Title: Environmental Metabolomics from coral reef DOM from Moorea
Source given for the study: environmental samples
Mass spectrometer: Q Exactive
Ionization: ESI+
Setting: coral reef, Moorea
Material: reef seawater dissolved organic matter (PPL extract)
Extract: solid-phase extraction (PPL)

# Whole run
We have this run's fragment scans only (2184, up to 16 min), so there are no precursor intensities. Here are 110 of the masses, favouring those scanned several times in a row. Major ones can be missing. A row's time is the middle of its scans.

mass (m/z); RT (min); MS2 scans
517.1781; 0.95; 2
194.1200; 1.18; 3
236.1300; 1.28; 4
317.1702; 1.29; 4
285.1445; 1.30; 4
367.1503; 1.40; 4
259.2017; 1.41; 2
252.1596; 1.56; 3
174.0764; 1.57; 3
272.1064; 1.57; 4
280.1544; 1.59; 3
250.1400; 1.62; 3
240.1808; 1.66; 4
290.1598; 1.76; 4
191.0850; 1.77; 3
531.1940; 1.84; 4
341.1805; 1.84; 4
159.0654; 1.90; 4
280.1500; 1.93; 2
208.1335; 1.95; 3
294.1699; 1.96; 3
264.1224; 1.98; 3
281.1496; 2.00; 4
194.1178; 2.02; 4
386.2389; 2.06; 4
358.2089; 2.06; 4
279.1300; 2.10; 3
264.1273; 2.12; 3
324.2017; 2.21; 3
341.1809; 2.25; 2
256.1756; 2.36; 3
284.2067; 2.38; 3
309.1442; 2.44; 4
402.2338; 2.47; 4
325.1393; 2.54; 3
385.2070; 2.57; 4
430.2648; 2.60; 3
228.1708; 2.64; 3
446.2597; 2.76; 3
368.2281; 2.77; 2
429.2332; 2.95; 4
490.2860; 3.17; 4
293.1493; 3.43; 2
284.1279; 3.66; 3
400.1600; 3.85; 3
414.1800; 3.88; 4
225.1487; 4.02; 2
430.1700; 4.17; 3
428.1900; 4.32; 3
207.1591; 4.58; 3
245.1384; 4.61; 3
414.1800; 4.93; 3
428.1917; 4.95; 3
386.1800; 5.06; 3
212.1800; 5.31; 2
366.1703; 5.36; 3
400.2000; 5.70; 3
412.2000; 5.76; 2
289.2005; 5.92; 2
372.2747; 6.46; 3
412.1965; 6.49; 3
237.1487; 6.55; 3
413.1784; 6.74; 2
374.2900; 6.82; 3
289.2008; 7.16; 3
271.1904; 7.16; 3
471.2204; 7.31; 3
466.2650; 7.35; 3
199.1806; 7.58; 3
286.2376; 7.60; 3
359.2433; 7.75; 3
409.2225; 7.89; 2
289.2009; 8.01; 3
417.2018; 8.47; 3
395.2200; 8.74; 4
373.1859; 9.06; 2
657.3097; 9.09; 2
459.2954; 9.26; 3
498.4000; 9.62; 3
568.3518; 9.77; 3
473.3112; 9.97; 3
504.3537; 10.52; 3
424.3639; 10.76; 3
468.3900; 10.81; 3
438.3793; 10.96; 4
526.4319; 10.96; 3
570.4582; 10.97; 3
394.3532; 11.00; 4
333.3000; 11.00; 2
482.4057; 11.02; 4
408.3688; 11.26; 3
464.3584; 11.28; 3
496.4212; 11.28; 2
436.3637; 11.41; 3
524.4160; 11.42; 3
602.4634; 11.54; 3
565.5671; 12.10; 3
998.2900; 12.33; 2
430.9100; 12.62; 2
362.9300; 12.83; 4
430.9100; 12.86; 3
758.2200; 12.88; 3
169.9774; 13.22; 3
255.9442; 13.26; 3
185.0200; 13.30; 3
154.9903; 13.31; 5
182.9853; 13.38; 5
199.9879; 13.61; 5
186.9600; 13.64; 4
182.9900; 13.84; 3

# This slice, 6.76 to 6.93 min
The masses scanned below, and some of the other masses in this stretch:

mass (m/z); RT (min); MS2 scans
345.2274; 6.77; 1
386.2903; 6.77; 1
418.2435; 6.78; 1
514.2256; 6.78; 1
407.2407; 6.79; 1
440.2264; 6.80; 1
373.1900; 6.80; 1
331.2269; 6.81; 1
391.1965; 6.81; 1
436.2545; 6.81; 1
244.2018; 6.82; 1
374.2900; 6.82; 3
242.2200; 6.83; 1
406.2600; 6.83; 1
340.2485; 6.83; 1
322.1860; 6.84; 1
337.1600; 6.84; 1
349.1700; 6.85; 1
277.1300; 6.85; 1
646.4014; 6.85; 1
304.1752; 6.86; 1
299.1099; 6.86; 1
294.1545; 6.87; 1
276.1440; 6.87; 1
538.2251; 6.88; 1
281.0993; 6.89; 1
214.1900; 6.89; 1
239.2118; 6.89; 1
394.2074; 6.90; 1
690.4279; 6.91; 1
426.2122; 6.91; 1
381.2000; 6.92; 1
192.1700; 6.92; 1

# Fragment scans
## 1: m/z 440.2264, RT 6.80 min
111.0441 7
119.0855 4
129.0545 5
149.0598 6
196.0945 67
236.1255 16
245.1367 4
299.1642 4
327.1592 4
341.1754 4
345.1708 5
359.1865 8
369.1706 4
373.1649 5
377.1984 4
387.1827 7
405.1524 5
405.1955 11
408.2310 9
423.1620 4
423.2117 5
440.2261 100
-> Ion formula probably C22H34NO8+. A better scan would help confirm this. Estimated probability 0.67.
Peak formulas, by exact mass: 111.0441 = C6H7O2+; 119.0855 = C9H11+; 129.0545 = C6H9O3+; 149.0598 = C9H9O2+; 299.1642 = C19H23O3+; 327.1592 = C20H23O4+; 341.1754 = C21H25O4+; 345.1708 = C20H25O5+; 359.1865 = C21H27O5+; 369.1706 = C22H25O5+; 373.1649 = C21H25O6+; 440.2261 = precursor

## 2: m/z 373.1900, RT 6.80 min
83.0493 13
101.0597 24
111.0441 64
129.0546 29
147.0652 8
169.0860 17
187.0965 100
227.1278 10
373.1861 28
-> Possibly a dimer of the ion at 187.0965. By mass alone: 147.0652 C6H11O4+, 129.0546 C6H9O3+, 111.0441 C6H7O2+, 101.0597 C5H9O2+, 83.0493 C5H7O+. Tentative formulas, best first: C15H35O6P2+ 0.18. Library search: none.

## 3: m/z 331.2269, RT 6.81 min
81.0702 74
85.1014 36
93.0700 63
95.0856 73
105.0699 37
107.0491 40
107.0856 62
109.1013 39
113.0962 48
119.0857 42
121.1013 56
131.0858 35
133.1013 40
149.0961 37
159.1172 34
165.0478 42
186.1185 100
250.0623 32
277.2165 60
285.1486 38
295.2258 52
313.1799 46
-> C21H31O3+; most likely C21H30O3 as [M+H]+. No structure assigned. Estimated probability 0.85.
Peak formulas, by exact mass: 81.0702 = C6H9+; 85.1014 = C6H13+; 93.0700 = C7H9+; 95.0856 = C7H11+; 105.0699 = C8H9+; 107.0491 = C7H7O+; 107.0856 = C8H11+; 109.1013 = C8H13+; 113.0962 = C7H13O+; 119.0857 = C9H11+; 121.1013 = C9H13+; 131.0858 = C10H11+; 133.1013 = C10H13+; 149.0961 = C10H13O+; 159.1172 = C12H15+; 277.2165 = C18H29O2+
Chance of each structure for C21H30O3 [M+H]+: Bezisterim, C#CC1(O)CCC2C3C(O)C=C4CC(O)CCC4(C)C3CCC21C 0.26; 13-hydroxy-15-phenylpentadeca-9,11-dienoic acid, O=C(O)CCCCCCCC=CC=CC(O)CCc1ccccc1 0.12; CCC=CC=COC=CC=CCC=CCC=CCCCC(=O)OC 0.03; something else 0.59

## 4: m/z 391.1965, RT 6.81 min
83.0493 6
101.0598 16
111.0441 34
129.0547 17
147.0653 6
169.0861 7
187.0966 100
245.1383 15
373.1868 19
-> The ion is C18H31O9+. Estimated probability 1.00.
Peak formulas, by exact mass: 83.0493 = C5H7O+; 101.0598 = C5H9O2+; 111.0441 = C6H7O2+; 129.0547 = C6H9O3+; 147.0653 = C6H11O4+; 169.0861 = C9H13O3+; 187.0966 = C9H15O4+; 245.1383 = C12H21O5+; 373.1868 = C18H29O8+

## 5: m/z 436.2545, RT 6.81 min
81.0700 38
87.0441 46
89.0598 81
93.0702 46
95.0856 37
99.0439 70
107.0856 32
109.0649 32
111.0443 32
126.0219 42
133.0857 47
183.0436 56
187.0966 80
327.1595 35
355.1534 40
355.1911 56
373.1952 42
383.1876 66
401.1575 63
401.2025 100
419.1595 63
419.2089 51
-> By mass alone: 133.0857 C6H13O3+, 111.0443 C6H7O2+, 109.0649 C7H9O+, 107.0856 C8H11+, 99.0439 C5H7O2+, 95.0856 C7H11+, 93.0702 C7H9+, 89.0598 C4H9O2+, 87.0441 C4H7O2+, 81.0700 C6H9+. Commonly read as 133.0857 (polyethylene glycol unit), 89.0598 (polyethylene glycol unit), though other structures fit. No formula scored well. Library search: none.

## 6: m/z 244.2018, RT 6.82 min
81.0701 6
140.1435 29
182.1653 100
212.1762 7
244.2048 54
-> Tentative formulas, best first: C12H26N3O2+ 0.78. Top candidate: [M+H]+ of C12H25N3O2. Under C12H26N3O2+: assigned ions: 212.1762 C11H22N3O+, 182.1653 C10H20N3+, 140.1435 C9H18N+, 81.0701 C6H9+. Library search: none.

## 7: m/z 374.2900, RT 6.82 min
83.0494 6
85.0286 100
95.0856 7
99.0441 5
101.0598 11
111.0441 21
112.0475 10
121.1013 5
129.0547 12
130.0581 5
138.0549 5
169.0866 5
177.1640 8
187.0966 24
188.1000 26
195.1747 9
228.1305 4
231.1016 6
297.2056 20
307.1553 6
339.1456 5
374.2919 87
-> Lipid: CAR 13:0;O (C20H39NO5, [M+H]+).
Peak formulas, by exact mass: 83.0494 = C5H7O+; 85.0286 = C4H5O2+; 95.0856 = C7H11+; 99.0441 = C5H7O2+; 101.0598 = C5H9O2+; 111.0441 = C6H7O2+; 121.1013 = C9H13+; 129.0547 = C6H9O3+; 138.0549 = C7H8NO2+; 169.0866 = C9H13O3+; 177.1640 = C13H21+; 187.0966 = C9H15O4+; 195.1747 = C13H23O+; 297.2056 = C17H29O4+; 374.2919 = precursor

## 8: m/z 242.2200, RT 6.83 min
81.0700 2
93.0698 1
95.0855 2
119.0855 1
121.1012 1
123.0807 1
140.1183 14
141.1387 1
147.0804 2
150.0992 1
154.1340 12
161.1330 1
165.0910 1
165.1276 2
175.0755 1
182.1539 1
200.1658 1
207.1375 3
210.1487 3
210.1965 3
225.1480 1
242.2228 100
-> Ion formula probably C13H28N3O+. Estimated probability 0.69.
Peak formulas, by exact mass: 81.0700 = C6H9+; 93.0698 = C7H9+; 95.0855 = C7H11+; 119.0855 = C9H11+; 121.1012 = C9H13+; 123.0807 = C8H11O+; 140.1183 = C7H14N3+; 141.1387 = C8H17N2+; 154.1340 = C8H16N3+; 182.1539 = C11H20NO+; 210.1965 = C12H24N3+; 242.2228 = precursor

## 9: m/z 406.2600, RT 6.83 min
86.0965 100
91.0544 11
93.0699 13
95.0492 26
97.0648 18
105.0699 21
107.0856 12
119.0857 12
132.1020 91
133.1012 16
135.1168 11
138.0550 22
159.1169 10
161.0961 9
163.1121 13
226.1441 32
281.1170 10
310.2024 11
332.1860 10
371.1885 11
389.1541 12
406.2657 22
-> The ion is C23H36NO5+. Estimated probability 1.00.
Peak formulas, by exact mass: 86.0965 = C5H12N+; 91.0544 = C7H7+; 93.0699 = C7H9+; 95.0492 = C6H7O+; 97.0648 = C6H9O+; 105.0699 = C8H9+; 107.0856 = C8H11+; 119.0857 = C9H11+; 132.1020 = C6H14NO2+; 133.1012 = C10H13+; 135.1168 = C10H15+; 138.0550 = C7H8NO2+; 159.1169 = C12H15+; 161.0961 = C11H13O+; 163.1121 = C11H15O+; 226.1441 = C12H20NO3+; 310.2024 = C17H28NO4+; 332.1860 = C19H26NO4+

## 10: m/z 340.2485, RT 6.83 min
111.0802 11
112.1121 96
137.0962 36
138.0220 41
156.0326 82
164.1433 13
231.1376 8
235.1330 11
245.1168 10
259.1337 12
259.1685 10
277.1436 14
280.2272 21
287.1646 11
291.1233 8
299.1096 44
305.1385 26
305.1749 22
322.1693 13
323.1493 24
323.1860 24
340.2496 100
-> Ion formula probably C19H34NO4+. Some main peaks are unassigned, so the spectrum may be mixed.

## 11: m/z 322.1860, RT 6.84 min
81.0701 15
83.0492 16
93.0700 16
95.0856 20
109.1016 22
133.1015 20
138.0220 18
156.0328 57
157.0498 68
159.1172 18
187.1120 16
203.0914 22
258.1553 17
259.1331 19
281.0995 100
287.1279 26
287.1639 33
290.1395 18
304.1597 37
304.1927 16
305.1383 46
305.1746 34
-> Ion formula probably C14H28NO7+. A better scan would help confirm this.

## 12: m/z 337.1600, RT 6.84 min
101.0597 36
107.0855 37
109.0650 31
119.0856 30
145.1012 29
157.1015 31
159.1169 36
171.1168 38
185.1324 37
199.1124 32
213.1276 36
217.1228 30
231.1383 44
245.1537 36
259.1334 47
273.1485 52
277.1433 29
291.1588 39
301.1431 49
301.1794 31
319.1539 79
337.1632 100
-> Likely calcium adduct ion: CaC13H31NO4S+. Estimated probability 0.57.

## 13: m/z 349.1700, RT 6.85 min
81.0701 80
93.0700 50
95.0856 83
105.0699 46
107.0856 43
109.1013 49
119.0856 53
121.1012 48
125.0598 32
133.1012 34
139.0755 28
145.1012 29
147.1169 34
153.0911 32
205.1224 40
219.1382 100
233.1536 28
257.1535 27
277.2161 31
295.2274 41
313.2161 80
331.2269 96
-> By mass alone: 147.1169 C11H15+, 145.1012 C11H13+, 133.1012 C10H13+, 125.0598 C7H9O2+, 121.1012 C9H13+, 119.0856 C9H11+, 109.1013 C8H13+, 107.0856 C8H11+, 105.0699 C8H9+, 95.0856 C7H11+, 93.0700 C7H9+, 81.0701 C6H9+. No formula scored well. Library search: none.

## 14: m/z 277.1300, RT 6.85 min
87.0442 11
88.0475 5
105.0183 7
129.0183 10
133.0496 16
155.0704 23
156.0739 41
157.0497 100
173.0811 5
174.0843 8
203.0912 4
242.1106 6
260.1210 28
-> Tentatively Triethyl citrate, CCOC(=O)CC(O)(CC(=O)OCC)C(=O)OCC or a related isomer (C12H20O7, [M+H]+). Estimated probability 0.60.
Peak formulas, by exact mass: 87.0442 = C4H7O2+; 105.0183 = C3H5O4+; 129.0183 = C5H5O4+; 133.0496 = C5H9O4+; 155.0704 = C8H11O3+; 157.0497 = C7H9O4+; 173.0811 = C8H13O4+; 203.0912 = C9H15O5+
Chance of each structure for C12H20O7 [M+H]+: Triethyl citrate, CCOC(=O)CC(O)(CC(=O)OCC)C(=O)OCC 0.20; something else 0.80

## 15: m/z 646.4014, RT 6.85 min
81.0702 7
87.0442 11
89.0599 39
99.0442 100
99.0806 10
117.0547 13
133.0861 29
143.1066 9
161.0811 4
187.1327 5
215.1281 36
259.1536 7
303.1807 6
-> C29H60NO14+; most likely C29H56O14 as [M+NH4]+. No structure assigned. Estimated probability 0.97. Likely class: Carboxylic acids and derivatives.
Peak formulas, by exact mass: 81.0702 = C6H9+; 87.0442 = C4H7O2+; 89.0599 = C4H9O2+; 99.0442 = C5H7O2+; 99.0806 = C6H11O+; 117.0547 = C5H9O3+; 133.0861 = C6H13O3+; 143.1066 = C8H15O2+; 161.0811 = C7H13O4+; 187.1327 = C10H19O3+; 215.1281 = C11H19O4+; 259.1536 = C13H23O5+; 303.1807 = C15H27O6+
Chance of each structure for C29H56O14 [M+NH4]+: C#CCOCCOCCOCCOCCOCCOCCOCCOCCOCCOCCOCCOCCOCCO 0.21; something else 0.79

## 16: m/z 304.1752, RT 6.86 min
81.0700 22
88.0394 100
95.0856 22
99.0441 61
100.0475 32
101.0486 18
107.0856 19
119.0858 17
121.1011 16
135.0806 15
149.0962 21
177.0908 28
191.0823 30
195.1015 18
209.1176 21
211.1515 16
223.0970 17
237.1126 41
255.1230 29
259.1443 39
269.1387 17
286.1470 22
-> The ion is C14H26NO6+. A better scan would help confirm this. Estimated probability 0.94.
Peak formulas, by exact mass: 81.0700 = C6H9+; 95.0856 = C7H11+; 99.0441 = C5H7O2+; 107.0856 = C8H11+; 119.0858 = C9H11+; 121.1011 = C9H13+; 135.0806 = C9H11O+; 149.0962 = C10H13O+; 177.0908 = C11H13O2+; 195.1015 = C11H15O3+; 209.1176 = C12H17O3+; 223.0970 = C12H15O4+; 237.1126 = C13H17O4+; 255.1230 = C13H19O5+; 269.1387 = C14H21O5+

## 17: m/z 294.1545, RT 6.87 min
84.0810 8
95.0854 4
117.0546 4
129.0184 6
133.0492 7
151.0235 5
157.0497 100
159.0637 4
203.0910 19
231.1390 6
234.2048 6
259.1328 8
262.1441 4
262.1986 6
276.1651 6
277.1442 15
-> Tentatively Triethyl citrate, CCOC(=O)CC(O)(CC(=O)OCC)C(=O)OCC (C12H20O7, [M+NH4]+). Estimated probability 0.58. Likely class: Carboxylic acids and derivatives.
Peak formulas, by exact mass: 95.0854 = C7H11+; 117.0546 = C5H9O3+; 129.0184 = C5H5O4+; 133.0492 = C5H9O4+; 151.0235 = C4H7O6+; 157.0497 = C7H9O4+; 203.0910 = C9H15O5+
Chance of each structure for C12H20O7 [M+NH4]+: Triethyl citrate, CCOC(=O)CC(O)(CC(=O)OCC)C(=O)OCC 0.58; something else 0.42

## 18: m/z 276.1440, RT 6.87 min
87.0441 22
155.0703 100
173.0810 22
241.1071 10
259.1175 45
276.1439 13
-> The ion is C12H22NO6+. Estimated probability 1.00.
Peak formulas, by exact mass: 87.0441 = C4H7O2+; 155.0703 = C8H11O3+; 173.0810 = C8H13O4+; 241.1071 = C12H17O5+; 259.1175 = C12H19O6+; 276.1439 = precursor

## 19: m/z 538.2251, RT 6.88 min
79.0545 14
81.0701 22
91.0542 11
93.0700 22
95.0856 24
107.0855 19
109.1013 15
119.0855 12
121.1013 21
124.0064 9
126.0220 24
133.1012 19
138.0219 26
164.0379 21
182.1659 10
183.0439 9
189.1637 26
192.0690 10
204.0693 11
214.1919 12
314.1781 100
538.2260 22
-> By mass alone: 133.1012 C10H13+, 121.1013 C9H13+, 119.0855 C9H11+, 109.1013 C8H13+, 107.0855 C8H11+, 95.0856 C7H11+, 93.0700 C7H9+, 91.0542 C7H7+, 81.0701 C6H9+, 79.0545 C6H7+. No formula scored well. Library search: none.

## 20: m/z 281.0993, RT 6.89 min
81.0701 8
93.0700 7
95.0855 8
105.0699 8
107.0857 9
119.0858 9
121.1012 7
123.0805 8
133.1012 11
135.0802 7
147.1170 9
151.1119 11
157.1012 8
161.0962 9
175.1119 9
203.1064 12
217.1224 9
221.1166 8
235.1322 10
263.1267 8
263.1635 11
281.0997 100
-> C12H18NaO6+; most likely C12H18O6 as [M+Na]+. No structure assigned. A better scan would help confirm this. Estimated probability 0.75.
Peak formulas, by exact mass: 81.0701 = C6H9+; 93.0700 = C7H9+; 95.0855 = C7H11+; 105.0699 = C8H9+; 107.0857 = C8H11+; 119.0858 = C9H11+; 121.1012 = C9H13+; 123.0805 = C8H11O+; 133.1012 = C10H13+; 135.0802 = C9H11O+; 151.1119 = C10H15O+; 161.0962 = C11H13O+; 281.0997 = precursor

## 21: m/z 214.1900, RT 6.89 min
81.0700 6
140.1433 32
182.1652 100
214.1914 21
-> C11H24N3O+; most likely C11H23N3O as [M+H]+. No structure assigned. Estimated probability 0.75.
Peak formulas, by exact mass: 81.0700 = C6H9+; 140.1433 = C9H18N+; 182.1652 = C10H20N3+; 214.1914 = precursor

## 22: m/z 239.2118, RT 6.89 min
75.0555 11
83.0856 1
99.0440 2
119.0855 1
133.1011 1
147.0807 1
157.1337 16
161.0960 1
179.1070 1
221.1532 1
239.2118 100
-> C14H27N2O+; most likely C14H26N2O as [M+H]+. No structure assigned. Estimated probability 0.94.
Peak formulas, by exact mass: 75.0555 = C2H7N2O+; 83.0856 = C6H11+; 119.0855 = C9H11+; 157.1337 = C8H17N2O+; 239.2118 = precursor

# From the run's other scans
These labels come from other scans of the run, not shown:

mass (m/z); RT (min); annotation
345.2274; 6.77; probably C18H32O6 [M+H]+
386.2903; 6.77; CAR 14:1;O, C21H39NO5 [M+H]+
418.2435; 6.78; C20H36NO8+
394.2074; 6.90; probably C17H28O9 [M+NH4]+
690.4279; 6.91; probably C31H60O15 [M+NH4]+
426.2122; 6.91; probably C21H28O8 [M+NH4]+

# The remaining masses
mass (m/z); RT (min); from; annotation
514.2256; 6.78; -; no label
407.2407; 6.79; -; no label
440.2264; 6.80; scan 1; tentatively C22H34NO8+
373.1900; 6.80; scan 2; no label
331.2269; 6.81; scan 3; probably C21H30O3 [M+H]+
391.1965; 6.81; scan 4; C18H31O9+
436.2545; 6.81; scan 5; no label
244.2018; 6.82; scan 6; no label
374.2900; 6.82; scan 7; CAR 13:0;O, C20H39NO5 [M+H]+
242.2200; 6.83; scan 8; tentatively C13H28N3O+
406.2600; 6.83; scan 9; C23H36NO5+
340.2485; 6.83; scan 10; tentatively C19H34NO4+ (the spectrum may be mixed)
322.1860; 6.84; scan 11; tentatively C14H28NO7+
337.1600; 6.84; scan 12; probably a calcium adduct ion
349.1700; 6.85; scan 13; no label
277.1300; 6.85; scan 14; tentatively Triethyl citrate or an isomer, C12H20O7 [M+H]+, usually a lab contaminant
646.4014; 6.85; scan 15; probably C29H56O14 [M+NH4]+
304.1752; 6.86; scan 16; probably C14H26NO6+
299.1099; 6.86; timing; probably [M+Na]+ of the molecule that gives 294.1545 (tentatively Triethyl citrate), usually a lab contaminant
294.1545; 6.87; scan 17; tentatively Triethyl citrate, C12H20O7 [M+NH4]+, usually a lab contaminant
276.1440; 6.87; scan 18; C12H22NO6+
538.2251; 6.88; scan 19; no label
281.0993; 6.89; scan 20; probably C12H18O6 [M+Na]+
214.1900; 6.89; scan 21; probably C11H23N3O [M+H]+
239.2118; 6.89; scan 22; probably C14H26N2O [M+H]+
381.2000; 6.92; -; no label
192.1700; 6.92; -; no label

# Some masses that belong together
- At 6.87 min, 2 masses probably come from one molecule, tentatively Triethyl citrate (C12H20O7), usually a lab contaminant: 294.1545 [M+NH4]+ and 299.1099 [M+Na]+.